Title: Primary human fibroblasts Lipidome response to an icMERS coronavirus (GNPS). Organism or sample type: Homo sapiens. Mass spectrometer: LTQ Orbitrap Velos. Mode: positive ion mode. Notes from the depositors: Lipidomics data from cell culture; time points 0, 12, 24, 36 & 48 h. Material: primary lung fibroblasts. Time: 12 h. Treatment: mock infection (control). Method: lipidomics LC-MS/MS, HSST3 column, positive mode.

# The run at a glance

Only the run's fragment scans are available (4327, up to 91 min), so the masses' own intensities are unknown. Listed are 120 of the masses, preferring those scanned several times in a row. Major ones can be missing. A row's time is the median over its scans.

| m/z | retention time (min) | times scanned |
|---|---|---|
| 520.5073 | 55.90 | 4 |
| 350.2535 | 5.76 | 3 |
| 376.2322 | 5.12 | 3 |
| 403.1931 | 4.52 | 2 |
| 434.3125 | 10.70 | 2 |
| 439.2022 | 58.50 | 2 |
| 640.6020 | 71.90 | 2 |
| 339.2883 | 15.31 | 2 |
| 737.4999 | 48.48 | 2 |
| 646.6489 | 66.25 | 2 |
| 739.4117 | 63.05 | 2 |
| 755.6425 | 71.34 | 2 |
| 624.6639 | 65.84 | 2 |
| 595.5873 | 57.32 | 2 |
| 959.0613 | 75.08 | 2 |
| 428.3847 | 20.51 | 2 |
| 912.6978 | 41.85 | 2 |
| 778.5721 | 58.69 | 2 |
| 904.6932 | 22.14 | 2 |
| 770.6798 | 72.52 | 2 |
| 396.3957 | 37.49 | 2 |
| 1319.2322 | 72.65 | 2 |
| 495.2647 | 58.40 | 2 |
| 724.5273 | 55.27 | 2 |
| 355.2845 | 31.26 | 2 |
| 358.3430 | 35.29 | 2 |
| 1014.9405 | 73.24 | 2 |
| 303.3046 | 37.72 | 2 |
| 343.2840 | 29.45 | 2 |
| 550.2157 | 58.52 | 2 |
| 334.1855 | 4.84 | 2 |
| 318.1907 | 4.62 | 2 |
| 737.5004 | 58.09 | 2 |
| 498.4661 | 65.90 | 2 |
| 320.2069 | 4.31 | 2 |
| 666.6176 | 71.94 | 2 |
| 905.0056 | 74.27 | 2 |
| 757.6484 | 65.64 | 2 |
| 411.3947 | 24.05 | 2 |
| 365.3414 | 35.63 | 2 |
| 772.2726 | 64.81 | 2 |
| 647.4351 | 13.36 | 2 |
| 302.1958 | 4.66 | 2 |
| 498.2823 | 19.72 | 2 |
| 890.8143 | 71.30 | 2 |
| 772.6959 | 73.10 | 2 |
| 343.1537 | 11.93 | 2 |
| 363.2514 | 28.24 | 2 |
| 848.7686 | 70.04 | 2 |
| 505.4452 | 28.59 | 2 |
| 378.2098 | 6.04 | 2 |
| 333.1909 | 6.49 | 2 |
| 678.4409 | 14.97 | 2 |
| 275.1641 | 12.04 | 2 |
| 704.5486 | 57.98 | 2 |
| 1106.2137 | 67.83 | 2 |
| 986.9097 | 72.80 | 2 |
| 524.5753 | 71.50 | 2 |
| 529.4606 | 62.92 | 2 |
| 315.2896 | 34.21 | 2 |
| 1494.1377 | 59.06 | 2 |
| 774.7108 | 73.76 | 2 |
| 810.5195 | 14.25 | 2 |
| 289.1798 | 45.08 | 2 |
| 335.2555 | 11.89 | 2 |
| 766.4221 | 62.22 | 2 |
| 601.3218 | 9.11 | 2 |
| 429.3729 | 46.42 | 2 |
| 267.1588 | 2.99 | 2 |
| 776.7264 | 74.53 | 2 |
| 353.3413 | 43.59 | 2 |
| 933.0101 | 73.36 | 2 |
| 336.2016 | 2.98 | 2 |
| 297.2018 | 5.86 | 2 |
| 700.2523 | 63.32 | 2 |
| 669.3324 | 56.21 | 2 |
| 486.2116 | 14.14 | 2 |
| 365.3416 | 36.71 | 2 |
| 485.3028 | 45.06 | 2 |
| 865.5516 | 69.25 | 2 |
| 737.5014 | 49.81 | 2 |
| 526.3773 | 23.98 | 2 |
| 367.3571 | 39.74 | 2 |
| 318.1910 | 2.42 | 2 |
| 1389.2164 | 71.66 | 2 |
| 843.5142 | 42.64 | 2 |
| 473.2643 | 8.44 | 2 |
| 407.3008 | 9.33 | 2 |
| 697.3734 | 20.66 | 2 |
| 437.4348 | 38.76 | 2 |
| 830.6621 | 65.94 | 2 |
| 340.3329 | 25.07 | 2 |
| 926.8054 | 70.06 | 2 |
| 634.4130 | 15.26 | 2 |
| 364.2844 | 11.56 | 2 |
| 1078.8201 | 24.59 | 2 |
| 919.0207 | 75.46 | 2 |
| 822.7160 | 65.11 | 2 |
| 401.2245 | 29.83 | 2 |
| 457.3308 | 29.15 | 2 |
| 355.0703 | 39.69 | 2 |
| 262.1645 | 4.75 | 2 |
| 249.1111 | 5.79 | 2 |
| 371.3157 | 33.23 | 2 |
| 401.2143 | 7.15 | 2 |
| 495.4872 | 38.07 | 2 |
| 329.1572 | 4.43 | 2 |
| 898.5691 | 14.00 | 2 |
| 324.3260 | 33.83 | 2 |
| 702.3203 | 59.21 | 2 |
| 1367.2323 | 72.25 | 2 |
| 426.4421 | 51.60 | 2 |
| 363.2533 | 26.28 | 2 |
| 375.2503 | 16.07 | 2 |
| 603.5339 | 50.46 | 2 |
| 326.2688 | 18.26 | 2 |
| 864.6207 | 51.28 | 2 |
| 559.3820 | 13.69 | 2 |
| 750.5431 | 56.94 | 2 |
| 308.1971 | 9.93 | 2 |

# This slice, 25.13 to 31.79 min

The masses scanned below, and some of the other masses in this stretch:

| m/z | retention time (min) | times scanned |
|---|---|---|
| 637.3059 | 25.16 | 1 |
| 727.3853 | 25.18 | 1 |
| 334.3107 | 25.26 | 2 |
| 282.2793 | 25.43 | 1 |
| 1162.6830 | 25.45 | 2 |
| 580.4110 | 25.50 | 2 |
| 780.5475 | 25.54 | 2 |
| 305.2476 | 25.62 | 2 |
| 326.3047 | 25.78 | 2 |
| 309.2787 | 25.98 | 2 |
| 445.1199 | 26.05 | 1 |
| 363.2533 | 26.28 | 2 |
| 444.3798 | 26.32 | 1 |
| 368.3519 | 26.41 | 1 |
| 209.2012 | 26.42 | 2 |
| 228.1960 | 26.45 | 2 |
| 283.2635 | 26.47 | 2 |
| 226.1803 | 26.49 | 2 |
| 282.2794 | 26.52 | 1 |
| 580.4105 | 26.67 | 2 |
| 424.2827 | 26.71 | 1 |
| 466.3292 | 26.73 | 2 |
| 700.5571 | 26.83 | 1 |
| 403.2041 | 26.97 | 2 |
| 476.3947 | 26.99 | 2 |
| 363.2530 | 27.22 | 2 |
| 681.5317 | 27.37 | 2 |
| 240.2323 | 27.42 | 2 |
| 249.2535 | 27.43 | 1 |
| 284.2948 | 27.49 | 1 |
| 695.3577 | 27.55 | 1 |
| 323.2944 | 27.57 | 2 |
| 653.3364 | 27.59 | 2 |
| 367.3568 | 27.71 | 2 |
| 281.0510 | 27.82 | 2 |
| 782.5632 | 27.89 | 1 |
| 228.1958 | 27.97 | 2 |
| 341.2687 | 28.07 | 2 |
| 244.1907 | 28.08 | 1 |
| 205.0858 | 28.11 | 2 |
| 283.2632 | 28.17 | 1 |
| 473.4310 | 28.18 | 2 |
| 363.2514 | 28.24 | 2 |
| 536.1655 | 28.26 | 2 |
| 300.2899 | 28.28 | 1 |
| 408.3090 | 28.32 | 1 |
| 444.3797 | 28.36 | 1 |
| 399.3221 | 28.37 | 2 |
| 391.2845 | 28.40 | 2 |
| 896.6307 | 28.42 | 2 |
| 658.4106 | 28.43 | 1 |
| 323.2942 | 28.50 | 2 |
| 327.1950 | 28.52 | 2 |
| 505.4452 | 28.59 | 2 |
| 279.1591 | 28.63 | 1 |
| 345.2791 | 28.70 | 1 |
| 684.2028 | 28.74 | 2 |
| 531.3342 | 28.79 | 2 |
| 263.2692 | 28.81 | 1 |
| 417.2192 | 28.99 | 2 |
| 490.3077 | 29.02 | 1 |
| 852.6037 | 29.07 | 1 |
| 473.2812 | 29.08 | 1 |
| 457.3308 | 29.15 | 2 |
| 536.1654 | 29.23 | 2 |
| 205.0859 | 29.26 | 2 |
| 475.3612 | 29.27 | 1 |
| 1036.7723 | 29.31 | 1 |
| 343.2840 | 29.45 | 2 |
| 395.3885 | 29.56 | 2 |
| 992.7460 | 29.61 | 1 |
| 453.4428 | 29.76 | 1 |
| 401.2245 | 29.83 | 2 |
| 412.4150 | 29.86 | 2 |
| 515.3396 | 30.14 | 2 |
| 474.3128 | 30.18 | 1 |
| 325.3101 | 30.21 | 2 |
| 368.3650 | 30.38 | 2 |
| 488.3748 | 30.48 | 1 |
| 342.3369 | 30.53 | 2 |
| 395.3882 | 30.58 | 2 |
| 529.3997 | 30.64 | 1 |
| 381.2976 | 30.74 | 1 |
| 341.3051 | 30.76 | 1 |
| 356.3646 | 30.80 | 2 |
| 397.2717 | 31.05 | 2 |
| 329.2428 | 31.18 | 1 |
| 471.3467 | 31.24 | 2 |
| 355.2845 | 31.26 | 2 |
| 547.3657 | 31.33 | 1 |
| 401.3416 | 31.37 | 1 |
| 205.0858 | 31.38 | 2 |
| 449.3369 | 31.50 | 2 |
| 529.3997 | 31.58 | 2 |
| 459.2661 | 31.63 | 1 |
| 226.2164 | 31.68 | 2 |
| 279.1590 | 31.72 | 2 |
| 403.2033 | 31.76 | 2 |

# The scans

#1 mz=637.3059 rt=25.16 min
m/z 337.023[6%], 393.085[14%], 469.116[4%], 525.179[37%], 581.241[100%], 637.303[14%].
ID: Mass differences fit C4H8 to 581.241. Formula candidates: C29H49O15+ 0.64; C27H50NaO15+ 0.19. Top candidate: [M+H]+ of C29H48O15. If C29H49O15+: assigned product ions: 581.241 C25H41O15+, 525.179 C21H33O15+, 469.116 C17H25O15+, 393.085 C11H21O15+.

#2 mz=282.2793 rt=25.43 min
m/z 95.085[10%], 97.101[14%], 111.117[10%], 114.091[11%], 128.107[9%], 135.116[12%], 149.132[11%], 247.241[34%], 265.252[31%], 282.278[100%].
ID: A weak lead: FA 18:1 amide, C18H35NO, [M+H]+.
Peaks:
  m/z 282.278 C18H36NO+ (precursor)
  m/z 265.252 C18H33O+
  m/z 247.241 C18H31+
  m/z 149.132 C11H17+
  m/z 135.116 C10H15+
  m/z 128.107 C7H14NO+
  m/z 114.091 C6H12NO+
  m/z 111.117 C8H15+
  m/z 97.101 C7H13+
  m/z 95.085 C7H11+

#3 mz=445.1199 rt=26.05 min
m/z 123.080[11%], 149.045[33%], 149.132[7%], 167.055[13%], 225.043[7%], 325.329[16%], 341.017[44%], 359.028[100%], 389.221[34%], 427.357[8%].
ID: Likely siloxane background ion.

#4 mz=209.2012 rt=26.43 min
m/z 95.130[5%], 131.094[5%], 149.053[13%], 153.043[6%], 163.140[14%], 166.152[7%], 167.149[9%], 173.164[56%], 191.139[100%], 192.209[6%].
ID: Best ion formula, uncertain: C13H25N2+. This spectrum alone may not be enough to confirm it. Some main peaks are unassigned, so the spectrum may be mixed.

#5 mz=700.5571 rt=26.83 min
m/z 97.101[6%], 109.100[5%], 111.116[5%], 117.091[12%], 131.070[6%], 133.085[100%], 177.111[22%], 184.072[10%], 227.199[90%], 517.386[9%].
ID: Fragments with one fitting formula: 111.116 C8H15+, 109.100 C8H13+, 97.101 C7H13+.

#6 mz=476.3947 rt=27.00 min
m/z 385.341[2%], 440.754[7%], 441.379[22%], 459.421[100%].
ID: Best ion formula, uncertain: C26H54NO6+. A better scan would help confirm this. Some main peaks are unassigned, so the spectrum may be mixed.

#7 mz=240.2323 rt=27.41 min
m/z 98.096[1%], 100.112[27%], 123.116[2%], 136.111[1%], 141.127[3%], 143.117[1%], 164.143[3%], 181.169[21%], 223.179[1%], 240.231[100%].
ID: Best ion formula, uncertain: C15H30NO+.
Peaks:
  m/z 240.231 C15H30NO+ (precursor)
  m/z 141.127 C9H17O+
  m/z 123.116 C9H15+
  m/z 100.112 C6H14N+
  m/z 98.096 C6H12N+

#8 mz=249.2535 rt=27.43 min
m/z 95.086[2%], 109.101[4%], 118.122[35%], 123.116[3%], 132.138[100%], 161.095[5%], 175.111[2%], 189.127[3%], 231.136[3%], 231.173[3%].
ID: Fragments with one fitting formula: 132.138 C7H18NO+, 118.122 C6H16NO+.

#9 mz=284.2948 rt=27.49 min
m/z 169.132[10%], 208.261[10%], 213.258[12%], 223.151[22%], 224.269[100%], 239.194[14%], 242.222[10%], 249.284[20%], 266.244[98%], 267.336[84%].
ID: Best ion formula, uncertain: C18H38NO+. Some main peaks are unassigned, so the spectrum may be mixed.

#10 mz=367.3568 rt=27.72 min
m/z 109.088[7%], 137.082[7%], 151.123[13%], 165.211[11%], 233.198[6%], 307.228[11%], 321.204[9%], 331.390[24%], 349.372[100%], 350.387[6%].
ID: Best ion formula, uncertain: C24H47O2+. Some main peaks are unassigned, so the spectrum may be mixed.

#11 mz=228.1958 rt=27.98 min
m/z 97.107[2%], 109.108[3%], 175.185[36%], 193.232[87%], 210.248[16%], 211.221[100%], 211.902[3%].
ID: Best ion formula, uncertain: C13H26NO2+. Some main peaks are unassigned, so the spectrum may be mixed.

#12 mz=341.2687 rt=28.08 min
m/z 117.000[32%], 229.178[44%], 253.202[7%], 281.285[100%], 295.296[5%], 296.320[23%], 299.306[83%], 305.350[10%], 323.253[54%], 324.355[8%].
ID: Best ion formula, uncertain: C20H37O4+. Another ion of the same compound would help confirm this. Some main peaks are unassigned, so the spectrum may be mixed.

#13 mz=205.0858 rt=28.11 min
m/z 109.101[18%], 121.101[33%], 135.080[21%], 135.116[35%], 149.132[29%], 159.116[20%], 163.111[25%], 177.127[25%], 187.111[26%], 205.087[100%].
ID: The ion is C12H13O3+. A better scan would help confirm this.

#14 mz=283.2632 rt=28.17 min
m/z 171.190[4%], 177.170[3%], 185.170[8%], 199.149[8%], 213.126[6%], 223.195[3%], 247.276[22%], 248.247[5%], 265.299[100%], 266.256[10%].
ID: Best ion formula, uncertain: C18H35O2+. A better scan would help confirm this. Some main peaks are unassigned, so the spectrum may be mixed.

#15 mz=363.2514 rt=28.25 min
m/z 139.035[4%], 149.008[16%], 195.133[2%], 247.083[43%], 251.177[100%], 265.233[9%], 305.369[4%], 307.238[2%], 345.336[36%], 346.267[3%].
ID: Likely Bis(2-ethylhexyl), CCCCC(CC)COC(=O)C=CC(=O)OCC(CC)CCCC (C20H36O4, [M+Na]+). Likely class: Fatty Acyls. A better scan would help confirm this.
Structure candidates for C20H36O4 [M+Na]+, most likely first:
  0.71 Bis(2-ethylhexyl), CCCCC(CC)COC(=O)C=CC(=O)OCC(CC)CCCC
  0.06 2-Butenedioic acid (2Z)-, dioctyl ester, CCCCCCCCOC(=O)C=CC(=O)OCCCCCCCC
  0.03 bis(6-methylheptyl) (Z)-but-2-enedioate, CC(C)CCCCCOC(=O)C=CC(=O)OCCCCCC(C)C
  0.20 something else

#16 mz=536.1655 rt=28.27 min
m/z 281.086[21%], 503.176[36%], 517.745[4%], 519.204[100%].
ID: Likely siloxane background ion. A better scan would help confirm this.

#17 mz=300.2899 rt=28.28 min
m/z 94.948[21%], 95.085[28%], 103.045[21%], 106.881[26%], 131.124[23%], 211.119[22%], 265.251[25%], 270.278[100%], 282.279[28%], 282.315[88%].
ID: Mass differences fit H2O to 282.279, CH2O to 270.278, H2O + NH3 to 265.251. Fragments with one fitting formula: 95.085 C7H11+.

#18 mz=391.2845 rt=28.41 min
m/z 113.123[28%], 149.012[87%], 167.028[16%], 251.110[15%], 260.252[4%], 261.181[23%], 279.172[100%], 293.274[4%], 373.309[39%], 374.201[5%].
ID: Best ion formula, uncertain: C24H39O4+. Some main peaks are unassigned, so the spectrum may be mixed.

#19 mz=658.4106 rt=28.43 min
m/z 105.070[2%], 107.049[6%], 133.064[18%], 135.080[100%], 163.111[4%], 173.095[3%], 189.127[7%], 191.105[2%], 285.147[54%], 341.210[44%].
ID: C41H56NO6+; most likely C41H52O6 as [M+NH4]+. No structure assigned.
Peaks:
  m/z 341.210 C22H29O3+
  m/z 285.147 C18H21O3+
  m/z 189.127 C13H17O+
  m/z 135.080 C9H11O+
  m/z 133.064 C9H9O+
  m/z 107.049 C7H7O+
Structure candidates for C41H52O6 [M+NH4]+, most likely first:
  0.22 CC(C)(C)c1ccc(OCC(O)COc2ccc(C(C)(C)c3ccc(OCC(O)COc4ccc(C(C)(C)C)cc4)cc3)cc2)cc1 (in silico)
  0.78 something else

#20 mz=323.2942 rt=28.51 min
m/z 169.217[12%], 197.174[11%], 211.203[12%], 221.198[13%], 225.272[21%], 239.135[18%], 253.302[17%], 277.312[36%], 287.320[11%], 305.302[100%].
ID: The ion is C21H39O2+. A better scan would help confirm this. Some main peaks are unassigned, so the spectrum may be mixed.

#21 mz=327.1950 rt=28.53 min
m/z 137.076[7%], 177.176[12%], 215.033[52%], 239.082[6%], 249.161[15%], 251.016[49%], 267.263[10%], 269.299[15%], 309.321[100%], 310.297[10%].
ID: The ion is C21H27O3+. A better scan would help confirm this.

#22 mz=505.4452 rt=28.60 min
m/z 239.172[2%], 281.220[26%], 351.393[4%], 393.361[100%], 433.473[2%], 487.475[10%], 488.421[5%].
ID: Formula candidates: C30H57N4O2+ 0.69. Top candidate: [M+H]+ of C30H56N4O2. If C30H57N4O2+: peaks explained: 488.421 C30H54N3O2+, 281.220 C16H29N2O2+.

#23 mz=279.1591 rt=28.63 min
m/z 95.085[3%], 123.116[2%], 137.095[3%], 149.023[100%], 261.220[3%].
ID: [M+H]+ of C16H22O4; a weak lead is Dibutyl phthalate, CCCCOC(=O)c1ccccc1C(=O)OCCCC or something close to it. Likely class: Benzene and substituted derivatives.
Peaks:
  m/z 149.023 C8H5O3+

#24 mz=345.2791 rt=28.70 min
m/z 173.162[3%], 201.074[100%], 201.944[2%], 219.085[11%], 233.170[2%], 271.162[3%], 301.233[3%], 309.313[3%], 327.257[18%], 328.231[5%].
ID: Best ion formula, uncertain: C23H37O2+. A better scan would help confirm this. Some main peaks are unassigned, so the spectrum may be mixed.

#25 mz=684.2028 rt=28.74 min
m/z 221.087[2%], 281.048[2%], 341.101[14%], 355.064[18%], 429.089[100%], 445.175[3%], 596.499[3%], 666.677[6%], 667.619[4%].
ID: Likely siloxane background ion. A better scan would help confirm this.

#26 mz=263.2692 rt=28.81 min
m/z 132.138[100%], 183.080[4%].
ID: Best ion formula, uncertain: C14H35N2O2+.
Peaks:
  m/z 132.138 C7H18NO+

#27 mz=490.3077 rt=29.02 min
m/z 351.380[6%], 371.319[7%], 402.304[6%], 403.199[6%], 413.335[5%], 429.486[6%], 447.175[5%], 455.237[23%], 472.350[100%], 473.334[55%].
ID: Best ion formula, uncertain: C28H45NO4P+. Another ion of the same compound would help confirm this. Some main peaks are unassigned, so the spectrum may be mixed.

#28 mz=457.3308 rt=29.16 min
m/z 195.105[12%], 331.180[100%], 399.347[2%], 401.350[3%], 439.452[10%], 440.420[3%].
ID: Best ion formula, uncertain: C29H45O4+. A better scan would help confirm this. Some main peaks are unassigned, so the spectrum may be mixed.

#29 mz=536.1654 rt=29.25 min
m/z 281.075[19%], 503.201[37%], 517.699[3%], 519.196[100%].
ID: Likely siloxane background ion. A better scan would help confirm this.

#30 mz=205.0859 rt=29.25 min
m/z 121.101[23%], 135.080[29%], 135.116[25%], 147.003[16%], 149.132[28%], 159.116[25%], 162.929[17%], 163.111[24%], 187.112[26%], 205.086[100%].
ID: The ion is C12H13O3+.

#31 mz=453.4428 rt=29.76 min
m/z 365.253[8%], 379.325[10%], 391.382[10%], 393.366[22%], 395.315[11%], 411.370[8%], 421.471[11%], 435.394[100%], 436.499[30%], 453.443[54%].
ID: Best ion formula, uncertain: C28H57N2O2+. A better scan would help confirm this. Some main peaks are unassigned, so the spectrum may be mixed.

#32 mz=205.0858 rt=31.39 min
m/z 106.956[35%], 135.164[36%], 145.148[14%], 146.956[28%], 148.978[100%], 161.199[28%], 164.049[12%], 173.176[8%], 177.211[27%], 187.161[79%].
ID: Best ion formula, uncertain: C12H13O3+. A better scan would help confirm this. Some main peaks are unassigned, so the spectrum may be mixed.

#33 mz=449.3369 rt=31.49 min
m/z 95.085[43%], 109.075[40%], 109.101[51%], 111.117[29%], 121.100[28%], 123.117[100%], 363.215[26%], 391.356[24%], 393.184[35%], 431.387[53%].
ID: Fragments with one fitting formula: 123.117 C9H15+, 111.117 C8H15+, 109.101 C8H13+, 109.075 C6H9N2+, 95.085 C7H11+.

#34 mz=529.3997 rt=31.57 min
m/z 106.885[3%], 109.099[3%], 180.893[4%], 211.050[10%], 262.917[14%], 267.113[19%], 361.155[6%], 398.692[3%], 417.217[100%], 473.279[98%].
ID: Best ion formula, uncertain: C32H53N2O4+. Another ion of the same compound would help confirm this. Some main peaks are unassigned, so the spectrum may be mixed.

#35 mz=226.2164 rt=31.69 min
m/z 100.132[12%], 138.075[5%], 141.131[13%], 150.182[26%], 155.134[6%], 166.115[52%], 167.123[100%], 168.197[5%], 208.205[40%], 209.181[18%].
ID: Best ion formula, uncertain: C14H28NO+. Some main peaks are unassigned, so the spectrum may be mixed.

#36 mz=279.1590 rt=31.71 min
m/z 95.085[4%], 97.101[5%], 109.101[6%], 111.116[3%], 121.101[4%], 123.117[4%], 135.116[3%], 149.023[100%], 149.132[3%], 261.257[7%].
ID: C16H23O4+; most likely C16H22O4 as [M+H]+. No structure assigned. Likely class: Benzene and substituted derivatives.
Peaks:
  m/z 149.023 C8H5O3+
  m/z 123.117 C9H15+
  m/z 109.101 C8H13+
  m/z 97.101 C7H13+
  m/z 95.085 C7H11+

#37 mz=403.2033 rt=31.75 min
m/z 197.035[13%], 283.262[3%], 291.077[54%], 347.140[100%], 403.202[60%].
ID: Best ion formula, uncertain: C23H32O4P+.
Peaks:
  m/z 403.202 C23H32O4P+ (precursor)
  m/z 347.140 C19H24O4P+
  m/z 291.077 C15H16O4P+
  m/z 197.035 C9H10O3P+
Structure candidates for C23H31O4P [M+H]+, most likely first:
  0.16 Cc1cc2c(c(C(C)(C)C)c1)OP(=O)(O)Oc1c(cc(C)cc1C(C)(C)C)C2
  0.84 something else

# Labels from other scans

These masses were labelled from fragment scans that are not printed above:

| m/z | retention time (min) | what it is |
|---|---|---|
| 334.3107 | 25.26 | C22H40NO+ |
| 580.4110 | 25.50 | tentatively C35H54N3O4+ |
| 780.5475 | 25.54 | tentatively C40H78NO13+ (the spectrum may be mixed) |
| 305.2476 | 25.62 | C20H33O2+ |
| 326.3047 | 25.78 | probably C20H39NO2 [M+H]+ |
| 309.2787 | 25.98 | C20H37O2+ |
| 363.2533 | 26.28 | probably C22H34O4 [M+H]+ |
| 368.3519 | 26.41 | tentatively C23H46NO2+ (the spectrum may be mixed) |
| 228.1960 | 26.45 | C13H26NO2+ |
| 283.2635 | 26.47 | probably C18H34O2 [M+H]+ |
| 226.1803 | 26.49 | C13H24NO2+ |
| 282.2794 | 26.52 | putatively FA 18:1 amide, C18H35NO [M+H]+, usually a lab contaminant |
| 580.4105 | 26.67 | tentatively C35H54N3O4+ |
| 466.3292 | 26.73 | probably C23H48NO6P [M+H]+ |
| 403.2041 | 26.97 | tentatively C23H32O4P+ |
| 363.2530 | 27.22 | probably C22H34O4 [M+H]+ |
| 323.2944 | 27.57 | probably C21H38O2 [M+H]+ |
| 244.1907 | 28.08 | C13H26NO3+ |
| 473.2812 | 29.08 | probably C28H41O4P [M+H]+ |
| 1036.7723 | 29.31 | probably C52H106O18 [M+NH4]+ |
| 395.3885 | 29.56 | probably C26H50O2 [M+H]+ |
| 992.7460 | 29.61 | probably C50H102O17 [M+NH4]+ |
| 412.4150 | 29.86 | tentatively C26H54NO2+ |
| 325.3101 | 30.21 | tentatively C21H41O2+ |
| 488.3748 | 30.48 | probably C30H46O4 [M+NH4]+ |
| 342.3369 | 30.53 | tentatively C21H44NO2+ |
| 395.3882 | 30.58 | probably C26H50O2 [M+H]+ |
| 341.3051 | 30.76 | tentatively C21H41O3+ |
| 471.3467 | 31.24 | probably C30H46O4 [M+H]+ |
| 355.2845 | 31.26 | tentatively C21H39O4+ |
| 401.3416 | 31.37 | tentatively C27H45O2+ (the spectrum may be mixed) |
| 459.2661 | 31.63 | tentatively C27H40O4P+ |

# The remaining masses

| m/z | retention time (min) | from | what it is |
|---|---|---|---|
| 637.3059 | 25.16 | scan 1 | no label |
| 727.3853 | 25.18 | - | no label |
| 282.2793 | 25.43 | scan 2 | tentatively FA 18:1 amide, C18H35NO [M+H]+, usually a lab contaminant |
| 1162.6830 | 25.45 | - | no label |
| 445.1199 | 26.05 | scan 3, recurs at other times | probably a siloxane background ion (perhaps background, or a peak's tail) |
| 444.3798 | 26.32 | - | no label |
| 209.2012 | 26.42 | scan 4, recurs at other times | tentatively C13H25N2+ (the spectrum may be mixed) (perhaps background, or a peak's tail) |
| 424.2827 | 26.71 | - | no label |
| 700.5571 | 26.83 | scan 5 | no label |
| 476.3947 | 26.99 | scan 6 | tentatively C26H54NO6+ (the spectrum may be mixed) |
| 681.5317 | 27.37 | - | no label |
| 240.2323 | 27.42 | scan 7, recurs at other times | tentatively C15H30NO+ (perhaps background, or a peak's tail) |
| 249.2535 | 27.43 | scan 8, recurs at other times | no label (perhaps background, or a peak's tail) |
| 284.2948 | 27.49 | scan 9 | tentatively C18H38NO+ (the spectrum may be mixed) |
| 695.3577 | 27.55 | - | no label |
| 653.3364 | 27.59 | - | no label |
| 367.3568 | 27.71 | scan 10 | tentatively C24H47O2+ (the spectrum may be mixed) |
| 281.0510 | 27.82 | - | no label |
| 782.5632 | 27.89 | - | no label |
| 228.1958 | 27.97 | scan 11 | tentatively C13H26NO2+ (the spectrum may be mixed) |
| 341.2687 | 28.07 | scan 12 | tentatively C20H37O4+ (the spectrum may be mixed) |
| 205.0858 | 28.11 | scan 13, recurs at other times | probably C12H13O3+ (perhaps background, or a peak's tail) |
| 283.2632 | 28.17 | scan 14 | tentatively C18H35O2+ (the spectrum may be mixed) |
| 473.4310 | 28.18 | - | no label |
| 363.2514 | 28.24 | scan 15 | likely Bis(2-ethylhexyl), C20H36O4 [M+Na]+, usually a lab contaminant |
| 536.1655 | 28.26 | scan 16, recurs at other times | probably a siloxane background ion (perhaps background, or a peak's tail) |
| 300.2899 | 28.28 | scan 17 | no label |
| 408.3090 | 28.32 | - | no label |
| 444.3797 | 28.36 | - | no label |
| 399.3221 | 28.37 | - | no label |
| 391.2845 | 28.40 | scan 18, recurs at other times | tentatively C24H39O4+ (the spectrum may be mixed) (perhaps background, or a peak's tail) |
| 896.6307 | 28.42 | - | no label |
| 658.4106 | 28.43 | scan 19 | probably C41H52O6 [M+NH4]+ |
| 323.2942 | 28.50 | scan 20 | probably C21H39O2+ (the spectrum may be mixed) |
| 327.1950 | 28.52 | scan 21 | probably C21H27O3+ |
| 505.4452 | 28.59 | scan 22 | no label |
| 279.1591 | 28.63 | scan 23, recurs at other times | tentatively Dibutyl phthalate or an isomer, C16H22O4 [M+H]+, usually a lab contaminant (perhaps background, or a peak's tail) |
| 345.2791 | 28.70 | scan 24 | tentatively C23H37O2+ (the spectrum may be mixed) |
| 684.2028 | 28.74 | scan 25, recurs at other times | probably a siloxane background ion (perhaps background, or a peak's tail) |
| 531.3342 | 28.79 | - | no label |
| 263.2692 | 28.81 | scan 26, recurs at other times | tentatively C14H35N2O2+ (perhaps background, or a peak's tail) |
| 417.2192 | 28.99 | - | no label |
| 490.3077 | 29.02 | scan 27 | tentatively C28H45NO4P+ (the spectrum may be mixed) |
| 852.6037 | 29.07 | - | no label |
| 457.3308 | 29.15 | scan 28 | tentatively C29H45O4+ (the spectrum may be mixed) |
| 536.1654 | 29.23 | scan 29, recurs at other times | probably a siloxane background ion (perhaps background, or a peak's tail) |
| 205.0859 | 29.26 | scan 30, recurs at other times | probably C12H13O3+ (perhaps background, or a peak's tail) |
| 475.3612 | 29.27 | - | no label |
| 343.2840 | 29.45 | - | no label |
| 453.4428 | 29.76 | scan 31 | tentatively C28H57N2O2+ (the spectrum may be mixed) |
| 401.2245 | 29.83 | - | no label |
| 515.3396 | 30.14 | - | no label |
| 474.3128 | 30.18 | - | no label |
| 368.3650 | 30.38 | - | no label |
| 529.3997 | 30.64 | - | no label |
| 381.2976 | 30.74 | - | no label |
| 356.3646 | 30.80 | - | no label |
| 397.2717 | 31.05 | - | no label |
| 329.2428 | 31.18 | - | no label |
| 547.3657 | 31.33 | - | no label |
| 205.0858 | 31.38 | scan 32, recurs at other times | tentatively C12H13O3+ (the spectrum may be mixed) (perhaps background, or a peak's tail) |
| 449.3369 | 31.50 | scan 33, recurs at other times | no label (perhaps background, or a peak's tail) |
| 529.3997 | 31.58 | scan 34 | tentatively C32H53N2O4+ (the spectrum may be mixed) |
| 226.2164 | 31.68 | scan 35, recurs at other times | tentatively C14H28NO+ (the spectrum may be mixed) (perhaps background, or a peak's tail) |
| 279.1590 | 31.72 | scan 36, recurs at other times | probably C16H22O4 [M+H]+ (perhaps background, or a peak's tail) |
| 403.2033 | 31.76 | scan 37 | tentatively C23H32O4P+ |